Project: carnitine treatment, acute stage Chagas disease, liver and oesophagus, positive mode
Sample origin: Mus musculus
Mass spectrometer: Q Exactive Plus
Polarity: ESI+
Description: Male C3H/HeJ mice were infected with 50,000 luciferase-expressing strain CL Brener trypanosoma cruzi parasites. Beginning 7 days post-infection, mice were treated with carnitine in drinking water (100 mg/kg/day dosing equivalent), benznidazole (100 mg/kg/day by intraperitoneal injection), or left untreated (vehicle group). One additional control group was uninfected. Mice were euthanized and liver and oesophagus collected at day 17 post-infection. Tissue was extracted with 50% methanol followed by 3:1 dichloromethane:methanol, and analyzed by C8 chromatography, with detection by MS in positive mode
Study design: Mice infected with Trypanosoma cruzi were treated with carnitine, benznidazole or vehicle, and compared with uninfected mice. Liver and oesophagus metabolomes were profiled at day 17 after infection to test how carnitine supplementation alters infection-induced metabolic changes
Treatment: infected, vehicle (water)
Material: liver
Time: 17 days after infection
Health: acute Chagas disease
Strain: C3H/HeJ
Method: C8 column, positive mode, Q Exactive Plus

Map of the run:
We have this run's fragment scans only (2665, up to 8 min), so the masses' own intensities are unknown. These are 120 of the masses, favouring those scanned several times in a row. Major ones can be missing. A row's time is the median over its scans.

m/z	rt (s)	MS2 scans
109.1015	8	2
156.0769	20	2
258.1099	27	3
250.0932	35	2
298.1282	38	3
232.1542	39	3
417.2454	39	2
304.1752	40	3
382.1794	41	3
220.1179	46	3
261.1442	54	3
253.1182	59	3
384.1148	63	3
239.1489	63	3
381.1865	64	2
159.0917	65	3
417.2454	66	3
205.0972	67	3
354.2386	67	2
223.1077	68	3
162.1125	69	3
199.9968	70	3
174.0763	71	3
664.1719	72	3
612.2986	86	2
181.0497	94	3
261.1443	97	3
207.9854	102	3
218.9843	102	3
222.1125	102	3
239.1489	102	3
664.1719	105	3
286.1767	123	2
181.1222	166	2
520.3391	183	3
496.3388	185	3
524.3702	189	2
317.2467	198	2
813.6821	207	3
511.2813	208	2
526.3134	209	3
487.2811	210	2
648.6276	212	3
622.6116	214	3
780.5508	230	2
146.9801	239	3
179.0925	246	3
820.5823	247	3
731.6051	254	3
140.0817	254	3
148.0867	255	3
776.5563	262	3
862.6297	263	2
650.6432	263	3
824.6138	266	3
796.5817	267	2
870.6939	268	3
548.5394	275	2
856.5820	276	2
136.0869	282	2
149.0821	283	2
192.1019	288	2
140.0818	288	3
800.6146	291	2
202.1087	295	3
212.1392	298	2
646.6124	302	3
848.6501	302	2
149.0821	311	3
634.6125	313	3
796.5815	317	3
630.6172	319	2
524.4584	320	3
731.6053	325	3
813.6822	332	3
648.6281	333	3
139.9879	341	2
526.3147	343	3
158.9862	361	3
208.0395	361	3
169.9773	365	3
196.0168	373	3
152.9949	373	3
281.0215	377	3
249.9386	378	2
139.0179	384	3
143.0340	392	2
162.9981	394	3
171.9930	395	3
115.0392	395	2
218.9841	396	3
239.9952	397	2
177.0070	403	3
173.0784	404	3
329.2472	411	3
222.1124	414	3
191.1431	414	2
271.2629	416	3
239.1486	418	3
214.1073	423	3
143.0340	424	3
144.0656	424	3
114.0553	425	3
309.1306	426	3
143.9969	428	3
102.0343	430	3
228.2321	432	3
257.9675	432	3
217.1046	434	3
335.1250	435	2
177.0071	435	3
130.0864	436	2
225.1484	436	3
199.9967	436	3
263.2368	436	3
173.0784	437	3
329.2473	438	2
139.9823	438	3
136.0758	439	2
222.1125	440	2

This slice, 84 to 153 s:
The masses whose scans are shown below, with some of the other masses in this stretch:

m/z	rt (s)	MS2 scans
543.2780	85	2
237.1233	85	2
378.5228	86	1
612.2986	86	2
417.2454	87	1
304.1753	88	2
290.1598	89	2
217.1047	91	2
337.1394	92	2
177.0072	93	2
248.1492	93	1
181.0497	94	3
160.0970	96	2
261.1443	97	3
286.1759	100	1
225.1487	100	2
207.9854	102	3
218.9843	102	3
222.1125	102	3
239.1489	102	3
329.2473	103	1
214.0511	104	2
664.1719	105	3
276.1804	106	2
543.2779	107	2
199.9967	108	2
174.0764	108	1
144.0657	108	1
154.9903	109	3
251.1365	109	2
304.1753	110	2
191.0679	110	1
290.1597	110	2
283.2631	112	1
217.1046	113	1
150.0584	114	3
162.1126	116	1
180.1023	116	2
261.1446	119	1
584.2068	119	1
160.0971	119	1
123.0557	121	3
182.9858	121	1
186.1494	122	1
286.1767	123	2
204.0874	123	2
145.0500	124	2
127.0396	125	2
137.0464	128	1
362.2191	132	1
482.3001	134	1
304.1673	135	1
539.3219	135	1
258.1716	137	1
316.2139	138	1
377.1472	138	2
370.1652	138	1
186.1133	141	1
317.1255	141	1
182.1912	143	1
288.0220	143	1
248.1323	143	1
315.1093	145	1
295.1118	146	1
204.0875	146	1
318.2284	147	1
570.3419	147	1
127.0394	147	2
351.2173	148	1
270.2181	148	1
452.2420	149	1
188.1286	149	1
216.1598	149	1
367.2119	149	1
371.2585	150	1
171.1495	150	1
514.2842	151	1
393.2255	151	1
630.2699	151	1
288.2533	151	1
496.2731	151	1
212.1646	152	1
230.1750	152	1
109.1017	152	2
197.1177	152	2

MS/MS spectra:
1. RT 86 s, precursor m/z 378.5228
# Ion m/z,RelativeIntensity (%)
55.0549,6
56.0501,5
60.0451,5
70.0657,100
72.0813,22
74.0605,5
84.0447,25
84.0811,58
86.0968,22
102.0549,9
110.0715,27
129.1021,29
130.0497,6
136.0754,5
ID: By mass alone: 130.0497 C5H8NO3+, 102.0549 C4H8NO2+, 86.0968 C5H12N+, 84.0811 C5H10N+, 84.0447 C4H6NO+, 74.0605 C3H8NO+, 72.0813 C4H10N+, 70.0657 C4H8N+, 60.0451 C2H6NO+, 56.0501 C3H6N+, 55.0549 C4H7+. No formula scored well. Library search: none.

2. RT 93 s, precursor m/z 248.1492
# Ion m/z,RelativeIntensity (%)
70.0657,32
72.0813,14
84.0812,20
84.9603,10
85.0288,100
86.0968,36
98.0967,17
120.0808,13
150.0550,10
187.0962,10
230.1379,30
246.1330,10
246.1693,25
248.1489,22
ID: [M+H]+ of CAR 4:0;O, C11H21NO5 (rule-based lipid annotation).
Peaks: m/z 248.1489 C11H22NO5+ precursor | m/z 230.1379 C11H20NO4+ (H2O lost) | m/z 187.0962 C9H15O4+ (C2H7NO lost) | m/z 150.0550 C8H8NO2+ | m/z 120.0808 C8H10N+ | m/z 98.0967 C6H12N+ (C5H10O5 lost) | m/z 86.0968 C5H12N+ (C6H10O5 lost) | m/z 85.0288 C4H5O2+ (C7H17NO3 lost) | m/z 84.0812 C5H10N+ (C6H12O5 lost) | m/z 72.0813 C4H10N+ (C7H12O5 lost) | m/z 70.0657 C4H8N+ (C7H14O5 lost)

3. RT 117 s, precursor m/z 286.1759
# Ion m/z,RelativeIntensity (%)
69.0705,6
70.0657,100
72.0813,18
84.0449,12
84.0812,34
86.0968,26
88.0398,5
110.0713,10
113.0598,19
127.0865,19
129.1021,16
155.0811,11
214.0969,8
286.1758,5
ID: C13H24N3O4+; most likely C13H23N3O4 as [M+H]+. No structure assigned. Confidence 0.96. Likely class: Carboxylic acids and derivatives.
Peaks: m/z 286.1758 C13H24N3O4+ precursor | m/z 155.0811 C7H11N2O2+ (C6H13NO2 lost) | m/z 129.1021 C6H13N2O+ (C7H11NO3 lost) | m/z 127.0865 C6H11N2O+ (C7H13NO3 lost) | m/z 113.0598 C6H9O2+ (C7H15N3O2 lost) | m/z 110.0713 C5H8N3+ (C8H16O4 lost) | m/z 88.0398 C3H6NO2+ (C10H18N2O2 lost) | m/z 86.0968 C5H12N+ | m/z 84.0812 C5H10N+ | m/z 84.0449 C4H6NO+ | m/z 72.0813 C4H10N+ | m/z 70.0657 C4H8N+ | m/z 69.0705 C5H9+

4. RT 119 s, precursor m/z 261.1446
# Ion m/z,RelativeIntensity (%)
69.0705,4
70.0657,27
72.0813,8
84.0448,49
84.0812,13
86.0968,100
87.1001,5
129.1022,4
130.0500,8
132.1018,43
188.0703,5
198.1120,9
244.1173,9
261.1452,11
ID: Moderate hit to gamma-Glutamylleucine, CC(C)CC(NC(=O)CCC(N)C(=O)O)C(=O)O; C11H20N2O5 as [M+H]+. The formula is firmer than the structure.
Peaks: m/z 261.1452 C11H21N2O5+ precursor | m/z 244.1173 C11H18NO5+ (NH3 lost) | m/z 198.1120 C10H16NO3+ (CH5NO2 lost) | m/z 132.1018 C6H14NO2+ (C5H7NO3 lost) | m/z 130.0500 C5H8NO3+ (C6H13NO2 lost) | m/z 86.0968 C5H12N+ (C6H9NO5 lost) | m/z 84.0448 C4H6NO+ (C7H15NO4 lost)

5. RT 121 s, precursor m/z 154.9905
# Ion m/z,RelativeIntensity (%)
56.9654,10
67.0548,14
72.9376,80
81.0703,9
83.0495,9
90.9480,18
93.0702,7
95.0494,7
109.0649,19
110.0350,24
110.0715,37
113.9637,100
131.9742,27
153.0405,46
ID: Likely iron adduct ion: FeC4H7N2O+. Confidence 0.94.

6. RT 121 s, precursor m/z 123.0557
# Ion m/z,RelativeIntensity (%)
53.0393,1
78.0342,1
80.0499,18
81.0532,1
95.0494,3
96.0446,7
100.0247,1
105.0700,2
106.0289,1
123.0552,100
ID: Nicotinamide, C6H6N2O, [M+H]+, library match (level 2). SMILES NC(=O)c1cccnc1 The isomer Isonicotinamide (NC(=O)c1ccncc1) fits about as well. (Organoheterocyclic compounds / Pyridines and derivatives).
Peaks: m/z 123.0552 C6H7N2O+ precursor | m/z 106.0289 C6H4NO+ (NH3 lost) | m/z 96.0446 C5H6NO+ (HCN lost) | m/z 80.0499 C5H6N+ (HNCO lost) | m/z 78.0342 C5H4N+ (CH3NO lost) | m/z 53.0393 C4H5+ (C2H2N2O lost)

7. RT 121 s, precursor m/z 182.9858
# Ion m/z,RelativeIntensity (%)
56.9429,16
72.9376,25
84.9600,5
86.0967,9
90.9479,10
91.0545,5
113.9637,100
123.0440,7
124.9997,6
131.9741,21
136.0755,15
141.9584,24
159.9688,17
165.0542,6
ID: Likely iron adduct ion: FeC5H7N2O2+. Confidence 0.76.

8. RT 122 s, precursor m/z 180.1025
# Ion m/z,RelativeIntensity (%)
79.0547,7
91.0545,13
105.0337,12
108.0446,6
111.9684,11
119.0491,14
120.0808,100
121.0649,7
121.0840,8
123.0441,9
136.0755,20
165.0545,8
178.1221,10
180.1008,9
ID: C10H14NO2+; most likely C10H13NO2 as [M+H]+. No structure assigned. Confidence 0.99.
Structure candidates for C10H13NO2 [M+H]+, most likely first: 30% Methyl l-phenylalaninate, COC(=O)C(N)Cc1ccccc1 | 70% other
Peaks: m/z 180.1008 C10H14NO2+ precursor | m/z 136.0755 C8H10NO+ (C2H4O lost) | m/z 123.0441 C7H7O2+ (C3H7N lost) | m/z 121.0649 C8H9O+ (C2H5NO lost) | m/z 120.0808 C8H10N+ (C2H4O2 lost) | m/z 119.0491 C8H7O+ (C2H7NO lost) | m/z 108.0446 C6H6NO+ (C4H8O lost) | m/z 105.0337 C7H5O+ (C3H9NO lost) | m/z 91.0545 C7H7+ (C3H7NO2 lost) | m/z 79.0547 C6H7+ (C4H7NO2 lost)

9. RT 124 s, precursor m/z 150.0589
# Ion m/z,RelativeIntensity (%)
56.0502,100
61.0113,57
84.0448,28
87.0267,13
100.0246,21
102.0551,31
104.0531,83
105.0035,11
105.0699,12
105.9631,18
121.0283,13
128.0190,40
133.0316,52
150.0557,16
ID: Tentative: Methionine (C5H11NO2S, [M+H]+), CSCCC(N)C(=O)O, or a close isomer.
Peaks: m/z 133.0316 C5H9O2S+ (NH3 lost) | m/z 104.0531 C4H10NS+ (CH2O2 lost) | m/z 102.0551 C4H8NO2+ (CH4S lost) | m/z 87.0267 C4H7S+ (CH5NO2 lost) | m/z 84.0448 C4H6NO+ | m/z 61.0113 C2H5S+ (C3H7NO2 lost) | m/z 56.0502 C3H6N+ (C2H6O2S lost)

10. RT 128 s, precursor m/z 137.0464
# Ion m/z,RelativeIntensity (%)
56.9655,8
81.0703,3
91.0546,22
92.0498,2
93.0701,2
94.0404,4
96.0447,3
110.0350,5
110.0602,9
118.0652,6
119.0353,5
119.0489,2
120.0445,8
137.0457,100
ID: C5H5N4O+; most likely C5H4N4O as [M+H]+. No structure assigned.

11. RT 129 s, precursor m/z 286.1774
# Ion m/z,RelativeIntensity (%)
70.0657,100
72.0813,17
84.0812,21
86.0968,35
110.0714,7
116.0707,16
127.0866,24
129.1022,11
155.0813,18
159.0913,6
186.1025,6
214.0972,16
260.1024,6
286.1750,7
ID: C13H24N3O4+; most likely C13H23N3O4 as [M+H]+. No structure assigned. Confidence 0.96.
Structure candidates for C13H23N3O4 [M+H]+, most likely first: 15% Gly-Pro-Ile, CCC(C)C(NC(=O)C1CCCN1C(=O)CN)C(=O)O | 10% Gly-Pro-Leu, CC(C)CC(NC(=O)C1CCCN1C(=O)CN)C(=O)O | 75% other
Peaks: m/z 286.1750 C13H24N3O4+ precursor | m/z 186.1025 C11H12N3+ | m/z 159.0913 C10H11N2+ | m/z 155.0813 C7H11N2O2+ (C6H13NO2 lost) | m/z 129.1022 C6H13N2O+ (C7H11NO3 lost) | m/z 127.0866 C6H11N2O+ (C7H13NO3 lost) | m/z 116.0707 C5H10NO2+ (C8H14N2O2 lost) | m/z 110.0714 C5H8N3+ (C8H16O4 lost) | m/z 86.0968 C5H12N+ | m/z 84.0812 C5H10N+ | m/z 72.0813 C4H10N+ | m/z 70.0657 C4H8N+

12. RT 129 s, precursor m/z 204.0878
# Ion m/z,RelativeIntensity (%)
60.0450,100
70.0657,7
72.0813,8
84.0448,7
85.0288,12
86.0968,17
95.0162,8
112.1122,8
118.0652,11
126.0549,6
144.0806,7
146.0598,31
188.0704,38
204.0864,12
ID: Tentative composition C8H14NO5+. Confidence 0.76.
Structure candidates for C8H15NO6 [M+H-H2O]+, most likely first: 10% N-acetylglucosamine, CC(=O)NC1C(O)OC(CO)C(O)C1O | 7% N-Acetyl-glucopyranosylamine, CC(=O)NC1OC(CO)C(O)C(O)C1O | 83% other
Peaks: m/z 204.0864 C8H14NO5+ precursor | m/z 126.0549 C6H8NO2+ (C2H6O3 lost) | m/z 86.0968 C5H12N+ (C3H2O5 lost) | m/z 85.0288 C4H5O2+ (C4H9NO3 lost) | m/z 84.0448 C4H6NO+ (C4H8O4 lost) | m/z 72.0813 C4H10N+ (C4H4O5 lost) | m/z 70.0657 C4H8N+ (C4H6O5 lost) | m/z 60.0450 C2H6NO+ (C6H8O4 lost)

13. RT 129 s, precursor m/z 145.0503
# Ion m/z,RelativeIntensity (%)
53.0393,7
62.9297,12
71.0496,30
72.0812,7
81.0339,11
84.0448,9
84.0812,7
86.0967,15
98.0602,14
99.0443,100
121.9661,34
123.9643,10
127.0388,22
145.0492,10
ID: Precursor loses CH2O2 to 99.0443, CH2O2 + H2O to 81.0339, C2H2O3 to 71.0496. By mass alone: 84.0448 C4H6NO+, 81.0339 C5H5O+, 71.0496 C4H7O+, 53.0393 C4H5+. No formula scored well. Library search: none.

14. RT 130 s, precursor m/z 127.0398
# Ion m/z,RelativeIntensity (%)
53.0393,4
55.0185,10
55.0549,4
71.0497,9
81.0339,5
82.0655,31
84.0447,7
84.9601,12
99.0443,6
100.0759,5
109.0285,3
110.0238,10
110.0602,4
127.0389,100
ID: Tentative composition C6H7O3+.

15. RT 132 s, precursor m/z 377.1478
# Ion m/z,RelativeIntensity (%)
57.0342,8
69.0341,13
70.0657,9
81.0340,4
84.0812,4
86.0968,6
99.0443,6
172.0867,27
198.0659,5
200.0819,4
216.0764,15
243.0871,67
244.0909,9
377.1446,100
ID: C17H20N4O6, seen as [M+H]+. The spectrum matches Riboflavin, Cc1cc2nc3c(=O)[nH]c(=O)nc-3n(CC(O)C(O)C(O)CO)c2cc1C (MSI level 2). Belongs to Organoheterocyclic compounds > Pteridines and derivatives.
Peaks: m/z 377.1446 C17H21N4O6+ precursor | m/z 216.0764 C11H10N3O2+ (C6H11NO4 lost) | m/z 200.0819 C11H10N3O+ (C6H11NO5 lost) | m/z 198.0659 C11H8N3O+ (C6H13NO5 lost) | m/z 172.0867 C10H10N3+ | m/z 99.0443 C5H7O2+ | m/z 81.0340 C5H5O+ | m/z 69.0341 C4H5O+ | m/z 57.0342 C3H5O+

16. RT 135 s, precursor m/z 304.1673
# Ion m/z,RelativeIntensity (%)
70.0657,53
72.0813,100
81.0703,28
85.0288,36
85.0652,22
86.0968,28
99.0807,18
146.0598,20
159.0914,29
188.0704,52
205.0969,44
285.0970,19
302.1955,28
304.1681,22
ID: Tentative composition C16H22N3O3+. A better scan would help confirm this. Confidence 0.68.
Peaks: m/z 304.1681 C16H22N3O3+ precursor | m/z 205.0969 C11H13N2O2+ (C5H9NO lost) | m/z 188.0704 C11H10NO2+ (C5H12N2O lost) | m/z 159.0914 C10H11N2+ (C6H11NO3 lost) | m/z 146.0598 C9H8NO+ (C7H14N2O2 lost) | m/z 99.0807 C6H11O+ | m/z 86.0968 C5H12N+ | m/z 85.0652 C5H9O+ | m/z 85.0288 C4H5O2+ | m/z 81.0703 C6H9+ | m/z 72.0813 C4H10N+ | m/z 70.0657 C4H8N+

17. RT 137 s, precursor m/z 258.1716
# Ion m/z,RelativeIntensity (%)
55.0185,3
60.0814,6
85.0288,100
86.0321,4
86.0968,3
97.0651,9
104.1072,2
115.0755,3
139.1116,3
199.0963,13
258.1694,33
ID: Level 3: related to CAR 8:1, with -C2H4 (-28.0313 Da). So [M+H]+ of C13H23NO4. Likely change: C2H4 fewer (chain two carbons shorter).
Peaks: m/z 258.1694 C13H24NO4+ precursor | m/z 199.0963 C10H15O4+ (C3H9N lost) | m/z 115.0755 C6H11O2+ (C7H13NO2 lost) | m/z 97.0651 C6H9O+ (C7H15NO3 lost) | m/z 85.0288 C4H5O2+ (C9H19NO2 lost) | m/z 60.0814 C3H10N+ (C10H14O4 lost) | m/z 55.0185 C3H3O+

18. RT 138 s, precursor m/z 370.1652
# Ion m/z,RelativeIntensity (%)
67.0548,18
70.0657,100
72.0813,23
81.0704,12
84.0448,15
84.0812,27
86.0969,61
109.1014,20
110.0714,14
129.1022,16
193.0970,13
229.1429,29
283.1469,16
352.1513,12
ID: By mass alone: 109.1014 C8H13+, 86.0969 C5H12N+, 84.0812 C5H10N+, 84.0448 C4H6NO+, 81.0704 C6H9+, 72.0813 C4H10N+, 70.0657 C4H8N+, 67.0548 C5H7+. No formula scored well. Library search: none.

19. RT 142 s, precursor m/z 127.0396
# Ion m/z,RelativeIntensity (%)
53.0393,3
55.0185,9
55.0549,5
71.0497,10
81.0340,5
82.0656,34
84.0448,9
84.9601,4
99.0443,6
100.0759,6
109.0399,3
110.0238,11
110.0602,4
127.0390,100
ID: Tentative composition C6H7O3+.

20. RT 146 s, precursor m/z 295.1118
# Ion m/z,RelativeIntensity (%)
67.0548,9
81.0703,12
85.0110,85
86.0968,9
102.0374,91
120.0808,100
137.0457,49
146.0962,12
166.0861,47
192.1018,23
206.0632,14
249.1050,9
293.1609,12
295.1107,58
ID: Tentative composition C14H19N2O3S+. The call may need more than this one scan. Confidence 0.56.
Peaks: m/z 295.1107 C14H19N2O3S+ precursor | m/z 249.1050 C13H17N2OS+ (CH2O2 lost) | m/z 206.0632 C11H12NOS+ (C3H7NO2 lost) | m/z 192.1018 C11H14NO2+ (C3H5NOS lost) | m/z 166.0861 C9H12NO2+ (C5H7NOS lost) | m/z 146.0962 C10H12N+ (C4H7NO3S lost) | m/z 120.0808 C8H10N+ (C6H9NO3S lost) | m/z 102.0374 C4H8NS+ (C10H11NO3 lost) | m/z 86.0968 C5H12N+ | m/z 85.0110 C4H5S+ | m/z 81.0703 C6H9+ | m/z 67.0548 C5H7+

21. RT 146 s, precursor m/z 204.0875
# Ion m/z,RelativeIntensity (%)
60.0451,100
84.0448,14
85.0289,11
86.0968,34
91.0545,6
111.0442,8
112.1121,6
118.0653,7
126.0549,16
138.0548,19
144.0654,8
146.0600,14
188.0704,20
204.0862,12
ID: The ion is C8H14NO5+. A better scan would help confirm this. Confidence 0.95.
Structure candidates for C8H15NO6 [M+H-H2O]+, most likely first: 9% N-Acetyl-glucopyranosylamine, CC(=O)NC1OC(CO)C(O)C(O)C1O | 3% N-acetylglucosamine, CC(=O)NC1C(O)OC(CO)C(O)C1O | 88% other
Peaks: m/z 204.0862 C8H14NO5+ precursor | m/z 144.0654 C6H10NO3+ (C2H4O2 lost) | m/z 138.0548 C7H8NO2+ | m/z 126.0549 C6H8NO2+ (C2H6O3 lost) | m/z 111.0442 C6H7O2+ (C2H7NO3 lost) | m/z 91.0545 C7H7+ | m/z 86.0968 C5H12N+ (C3H2O5 lost) | m/z 85.0289 C4H5O2+ (C4H9NO3 lost) | m/z 84.0448 C4H6NO+ (C4H8O4 lost) | m/z 60.0451 C2H6NO+ (C6H8O4 lost)

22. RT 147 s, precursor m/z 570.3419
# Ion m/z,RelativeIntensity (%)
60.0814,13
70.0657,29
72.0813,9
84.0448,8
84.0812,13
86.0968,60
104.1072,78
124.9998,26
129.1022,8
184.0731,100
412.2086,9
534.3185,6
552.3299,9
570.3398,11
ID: Tentatively the lipid LPC 18:1;O3 (C26H52NO10P, [M+H]+). Confidence 0.90.
Peaks: m/z 570.3398 C26H53NO10P+ precursor | m/z 552.3299 C26H51NO9P+ (H2O lost) | m/z 534.3185 C26H49NO8P+ (2 H2O lost) | m/z 412.2086 C17H35NO8P+ (C9H18O2 lost) | m/z 184.0731 C5H15NO4P+ | m/z 124.9998 C2H6O4P+ | m/z 104.1072 C5H14NO+ | m/z 86.0968 C5H12N+ | m/z 84.0812 C5H10N+ | m/z 84.0448 C4H6NO+ | m/z 72.0813 C4H10N+ | m/z 70.0657 C4H8N+ | m/z 60.0814 C3H10N+

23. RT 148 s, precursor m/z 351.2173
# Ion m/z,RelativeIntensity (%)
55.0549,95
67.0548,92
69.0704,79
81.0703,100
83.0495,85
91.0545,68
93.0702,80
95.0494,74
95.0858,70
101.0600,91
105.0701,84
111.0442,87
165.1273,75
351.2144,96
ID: By mass alone: 105.0701 C8H9+, 95.0858 C7H11+, 93.0702 C7H9+, 91.0545 C7H7+, 81.0703 C6H9+, 69.0704 C5H9+, 67.0548 C5H7+, 55.0549 C4H7+. No formula scored well. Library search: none.

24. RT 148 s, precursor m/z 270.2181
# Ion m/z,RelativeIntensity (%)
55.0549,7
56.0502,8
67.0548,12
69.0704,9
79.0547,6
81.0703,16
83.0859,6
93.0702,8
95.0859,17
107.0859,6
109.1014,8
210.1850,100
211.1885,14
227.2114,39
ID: C14H28N3O2+; most likely C14H27N3O2 as [M+H]+. No structure assigned. Confidence 0.85.
Peaks: m/z 227.2114 C13H27N2O+ (HNCO lost) | m/z 210.1850 C13H24NO+ (CH4N2O lost) | m/z 109.1014 C8H13+ (C6H15N3O2 lost) | m/z 107.0859 C8H11+ (C6H17N3O2 lost) | m/z 95.0859 C7H11+ (C7H17N3O2 lost) | m/z 93.0702 C7H9+ (C7H19N3O2 lost) | m/z 83.0859 C6H11+ (C8H17N3O2 lost) | m/z 81.0703 C6H9+ (C8H19N3O2 lost) | m/z 79.0547 C6H7+ (C8H21N3O2 lost) | m/z 69.0704 C5H9+ | m/z 67.0548 C5H7+ | m/z 56.0502 C3H6N+ | m/z 55.0549 C4H7+

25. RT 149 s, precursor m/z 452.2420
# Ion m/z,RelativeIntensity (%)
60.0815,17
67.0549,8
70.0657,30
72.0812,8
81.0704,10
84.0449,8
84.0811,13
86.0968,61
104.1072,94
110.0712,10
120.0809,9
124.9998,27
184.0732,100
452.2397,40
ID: C20H39NO8P+; most likely C20H38NO8P as [M+H]+. No structure assigned. Confidence 0.81. Likely class: Glycerophospholipids.
Peaks: m/z 452.2397 C20H39NO8P+ precursor | m/z 184.0732 C5H15NO4P+ | m/z 124.9998 C2H6O4P+ | m/z 120.0809 C8H10N+ | m/z 104.1072 C5H14NO+ | m/z 86.0968 C5H12N+ | m/z 84.0811 C5H10N+ | m/z 84.0449 C4H6NO+ | m/z 81.0704 C6H9+ | m/z 72.0812 C4H10N+ | m/z 70.0657 C4H8N+ | m/z 67.0549 C5H7+ | m/z 60.0815 C3H10N+

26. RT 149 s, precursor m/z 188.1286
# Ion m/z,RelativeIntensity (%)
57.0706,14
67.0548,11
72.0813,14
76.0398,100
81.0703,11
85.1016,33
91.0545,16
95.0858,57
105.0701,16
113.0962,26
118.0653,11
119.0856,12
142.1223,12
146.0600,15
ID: C9H18NO3+; most likely C9H17NO3 as [M+H]+. No structure assigned. Confidence 0.88.
Peaks: m/z 142.1223 C8H16NO+ (CH2O2 lost) | m/z 118.0653 C8H8N+ | m/z 113.0962 C7H13O+ (C2H5NO2 lost) | m/z 105.0701 C8H9+ | m/z 95.0858 C7H11+ (C2H7NO3 lost) | m/z 91.0545 C7H7+ | m/z 85.1016 C6H13+ (C3H5NO3 lost) | m/z 81.0703 C6H9+ (C3H9NO3 lost) | m/z 76.0398 C2H6NO2+ (C7H12O lost) | m/z 72.0813 C4H10N+ (C5H8O3 lost) | m/z 67.0548 C5H7+ (C4H11NO3 lost) | m/z 57.0706 C4H9+ (C5H9NO3 lost)

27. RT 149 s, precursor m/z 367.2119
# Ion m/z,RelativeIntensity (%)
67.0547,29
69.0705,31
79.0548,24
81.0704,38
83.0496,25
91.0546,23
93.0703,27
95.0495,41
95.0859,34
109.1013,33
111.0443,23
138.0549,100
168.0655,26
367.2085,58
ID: Tentative formulas, best first: C21H27N4O2+, score 0.83. Top candidate: [M+H]+ of C21H26N4O2. Under C21H27N4O2+: fragments: 138.0549 C7H8NO2+, 111.0443 C6H7O2+, 109.1013 C8H13+, 95.0859 C7H11+, 95.0495 C6H7O+, 93.0703 C7H9+, 91.0546 C7H7+, 83.0496 C5H7O+, 81.0704 C6H9+, 79.0548 C6H7+, 69.0705 C5H9+, 67.0547 C5H7+. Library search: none.

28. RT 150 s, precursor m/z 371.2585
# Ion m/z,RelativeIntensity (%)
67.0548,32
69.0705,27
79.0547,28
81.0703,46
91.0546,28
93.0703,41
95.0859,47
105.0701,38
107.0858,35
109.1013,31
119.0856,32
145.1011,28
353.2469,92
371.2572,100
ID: By mass alone: 145.1011 C11H13+, 119.0856 C9H11+, 109.1013 C8H13+, 107.0858 C8H11+, 105.0701 C8H9+, 95.0859 C7H11+, 93.0703 C7H9+, 91.0546 C7H7+, 81.0703 C6H9+, 79.0547 C6H7+, 69.0705 C5H9+, 67.0548 C5H7+. No formula scored well. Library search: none.

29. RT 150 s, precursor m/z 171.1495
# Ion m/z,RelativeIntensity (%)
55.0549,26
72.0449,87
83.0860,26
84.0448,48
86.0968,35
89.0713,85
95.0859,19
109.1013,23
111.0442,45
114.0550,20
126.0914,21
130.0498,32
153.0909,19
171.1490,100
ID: C9H19N2O+; most likely C9H18N2O as [M+H]+. No structure assigned. Confidence 0.80.
Peaks: m/z 171.1490 C9H19N2O+ precursor | m/z 126.0914 C7H12NO+ (C2H7N lost) | m/z 109.1013 C8H13+ (CH6N2O lost) | m/z 95.0859 C7H11+ (C2H8N2O lost) | m/z 89.0713 C3H9N2O+ (C6H10 lost) | m/z 86.0968 C5H12N+ (C4H7NO lost) | m/z 84.0448 C4H6NO+ (C5H13N lost) | m/z 83.0860 C6H11+ (C3H8N2O lost) | m/z 72.0449 C3H6NO+ (C6H13N lost) | m/z 55.0549 C4H7+ (C5H12N2O lost)

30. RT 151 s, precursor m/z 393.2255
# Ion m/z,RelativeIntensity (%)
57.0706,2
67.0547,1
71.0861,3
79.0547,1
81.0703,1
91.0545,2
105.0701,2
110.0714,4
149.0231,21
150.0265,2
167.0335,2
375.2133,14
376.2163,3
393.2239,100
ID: Tentative composition C20H34NaO6+. Confidence 0.50.
Peaks: m/z 393.2239 C20H34NaO6+ precursor | m/z 375.2133 C20H32NaO5+ (H2O lost) | m/z 167.0335 C8H7O4+ | m/z 149.0231 C8H5O3+ | m/z 105.0701 C8H9+ | m/z 91.0545 C7H7+ | m/z 81.0703 C6H9+ | m/z 79.0547 C6H7+ | m/z 71.0861 C5H11+ | m/z 67.0547 C5H7+ | m/z 57.0706 C4H9+

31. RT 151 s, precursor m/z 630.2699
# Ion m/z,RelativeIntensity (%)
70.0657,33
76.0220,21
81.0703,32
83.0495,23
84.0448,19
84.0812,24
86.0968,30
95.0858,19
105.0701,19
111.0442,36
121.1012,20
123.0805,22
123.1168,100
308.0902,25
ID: By mass alone: 123.1168 C9H15+, 121.1012 C9H13+, 105.0701 C8H9+, 95.0858 C7H11+, 86.0968 C5H12N+, 84.0812 C5H10N+, 84.0448 C4H6NO+, 81.0703 C6H9+, 70.0657 C4H8N+. Tentative formulas, best first: C24H44N3O16+, score 0.12. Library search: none.

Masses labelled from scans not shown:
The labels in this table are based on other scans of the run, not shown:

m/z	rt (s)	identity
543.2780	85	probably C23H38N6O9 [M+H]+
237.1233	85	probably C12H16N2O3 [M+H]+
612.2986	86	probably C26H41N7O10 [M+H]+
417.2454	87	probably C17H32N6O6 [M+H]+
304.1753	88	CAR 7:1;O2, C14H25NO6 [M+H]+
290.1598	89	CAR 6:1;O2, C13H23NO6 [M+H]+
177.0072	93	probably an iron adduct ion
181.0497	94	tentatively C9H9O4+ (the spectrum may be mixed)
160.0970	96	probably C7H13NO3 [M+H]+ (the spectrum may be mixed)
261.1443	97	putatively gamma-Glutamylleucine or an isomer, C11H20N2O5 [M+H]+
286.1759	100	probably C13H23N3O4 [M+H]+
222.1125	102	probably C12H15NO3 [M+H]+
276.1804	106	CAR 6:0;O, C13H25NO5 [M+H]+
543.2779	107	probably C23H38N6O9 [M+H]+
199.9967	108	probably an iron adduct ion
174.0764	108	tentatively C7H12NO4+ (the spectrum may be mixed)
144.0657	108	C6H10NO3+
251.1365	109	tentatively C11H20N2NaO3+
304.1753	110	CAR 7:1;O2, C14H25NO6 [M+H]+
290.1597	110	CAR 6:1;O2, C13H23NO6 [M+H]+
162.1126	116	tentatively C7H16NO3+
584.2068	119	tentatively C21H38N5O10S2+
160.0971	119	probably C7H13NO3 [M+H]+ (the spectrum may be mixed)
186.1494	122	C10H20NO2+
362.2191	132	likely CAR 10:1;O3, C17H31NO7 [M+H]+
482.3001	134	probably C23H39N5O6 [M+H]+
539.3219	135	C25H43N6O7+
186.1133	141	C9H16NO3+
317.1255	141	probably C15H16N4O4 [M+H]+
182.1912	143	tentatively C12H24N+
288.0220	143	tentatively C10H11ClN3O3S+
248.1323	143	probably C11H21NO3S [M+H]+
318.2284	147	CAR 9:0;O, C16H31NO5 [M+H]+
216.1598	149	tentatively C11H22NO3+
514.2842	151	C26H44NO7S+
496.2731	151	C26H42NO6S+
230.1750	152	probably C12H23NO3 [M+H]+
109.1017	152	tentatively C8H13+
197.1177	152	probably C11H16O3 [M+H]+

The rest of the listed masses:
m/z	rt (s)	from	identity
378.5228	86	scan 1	unlabelled
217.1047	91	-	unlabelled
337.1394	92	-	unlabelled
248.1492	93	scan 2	CAR 4:0;O, C11H21NO5 [M+H]+
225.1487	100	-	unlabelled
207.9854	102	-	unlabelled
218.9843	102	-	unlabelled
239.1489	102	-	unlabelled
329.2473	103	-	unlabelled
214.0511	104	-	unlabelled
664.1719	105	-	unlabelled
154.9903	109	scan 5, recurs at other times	probably an iron adduct ion (perhaps background, or a peak's tail)
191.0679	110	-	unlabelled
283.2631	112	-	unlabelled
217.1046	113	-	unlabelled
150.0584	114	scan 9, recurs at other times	tentatively Methionine or an isomer, C5H11NO2S [M+H]+ (perhaps background, or a peak's tail)
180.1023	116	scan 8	probably C10H13NO2 [M+H]+
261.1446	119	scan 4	tentatively gamma-Glutamylleucine or an isomer, C11H20N2O5 [M+H]+
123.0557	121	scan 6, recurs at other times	putatively Nicotinamide or an isomer, C6H6N2O [M+H]+ (perhaps background, or a peak's tail)
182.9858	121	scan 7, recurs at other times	probably an iron adduct ion (perhaps background, or a peak's tail)
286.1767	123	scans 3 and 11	probably C13H23N3O4 [M+H]+
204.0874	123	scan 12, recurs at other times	tentatively C8H14NO5+ (perhaps background, or a peak's tail)
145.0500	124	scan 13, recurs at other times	unlabelled (perhaps background, or a peak's tail)
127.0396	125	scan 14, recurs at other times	tentatively C6H7O3+ (perhaps background, or a peak's tail)
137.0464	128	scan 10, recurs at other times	probably C5H4N4O [M+H]+ (perhaps background, or a peak's tail)
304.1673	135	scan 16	tentatively C16H22N3O3+
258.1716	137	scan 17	probably C13H23NO4 [M+H]+
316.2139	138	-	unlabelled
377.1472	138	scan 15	putatively Riboflavin, C17H20N4O6 [M+H]+
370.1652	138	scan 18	unlabelled
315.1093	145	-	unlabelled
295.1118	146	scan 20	tentatively C14H19N2O3S+
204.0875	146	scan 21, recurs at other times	probably C8H14NO5+ (perhaps background, or a peak's tail)
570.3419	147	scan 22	tentatively LPC 18:1;O3, C26H52NO10P [M+H]+
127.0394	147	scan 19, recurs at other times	tentatively C6H7O3+ (perhaps background, or a peak's tail)
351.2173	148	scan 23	unlabelled
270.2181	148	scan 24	probably C14H27N3O2 [M+H]+
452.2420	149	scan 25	probably C20H38NO8P [M+H]+
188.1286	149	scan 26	probably C9H17NO3 [M+H]+
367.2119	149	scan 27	unlabelled
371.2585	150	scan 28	unlabelled
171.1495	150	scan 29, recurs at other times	probably C9H18N2O [M+H]+ (perhaps background, or a peak's tail)
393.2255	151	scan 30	tentatively C20H34NaO6+
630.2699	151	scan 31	unlabelled
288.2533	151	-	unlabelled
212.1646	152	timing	probably [M+H-H2O]+ of the molecule that gives 230.1750 (C12H23NO3)

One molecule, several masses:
- At 152 s, 2 masses probably come from one molecule, C12H23NO3: 230.1750 [M+H]+ and 212.1646 [M+H-H2O]+.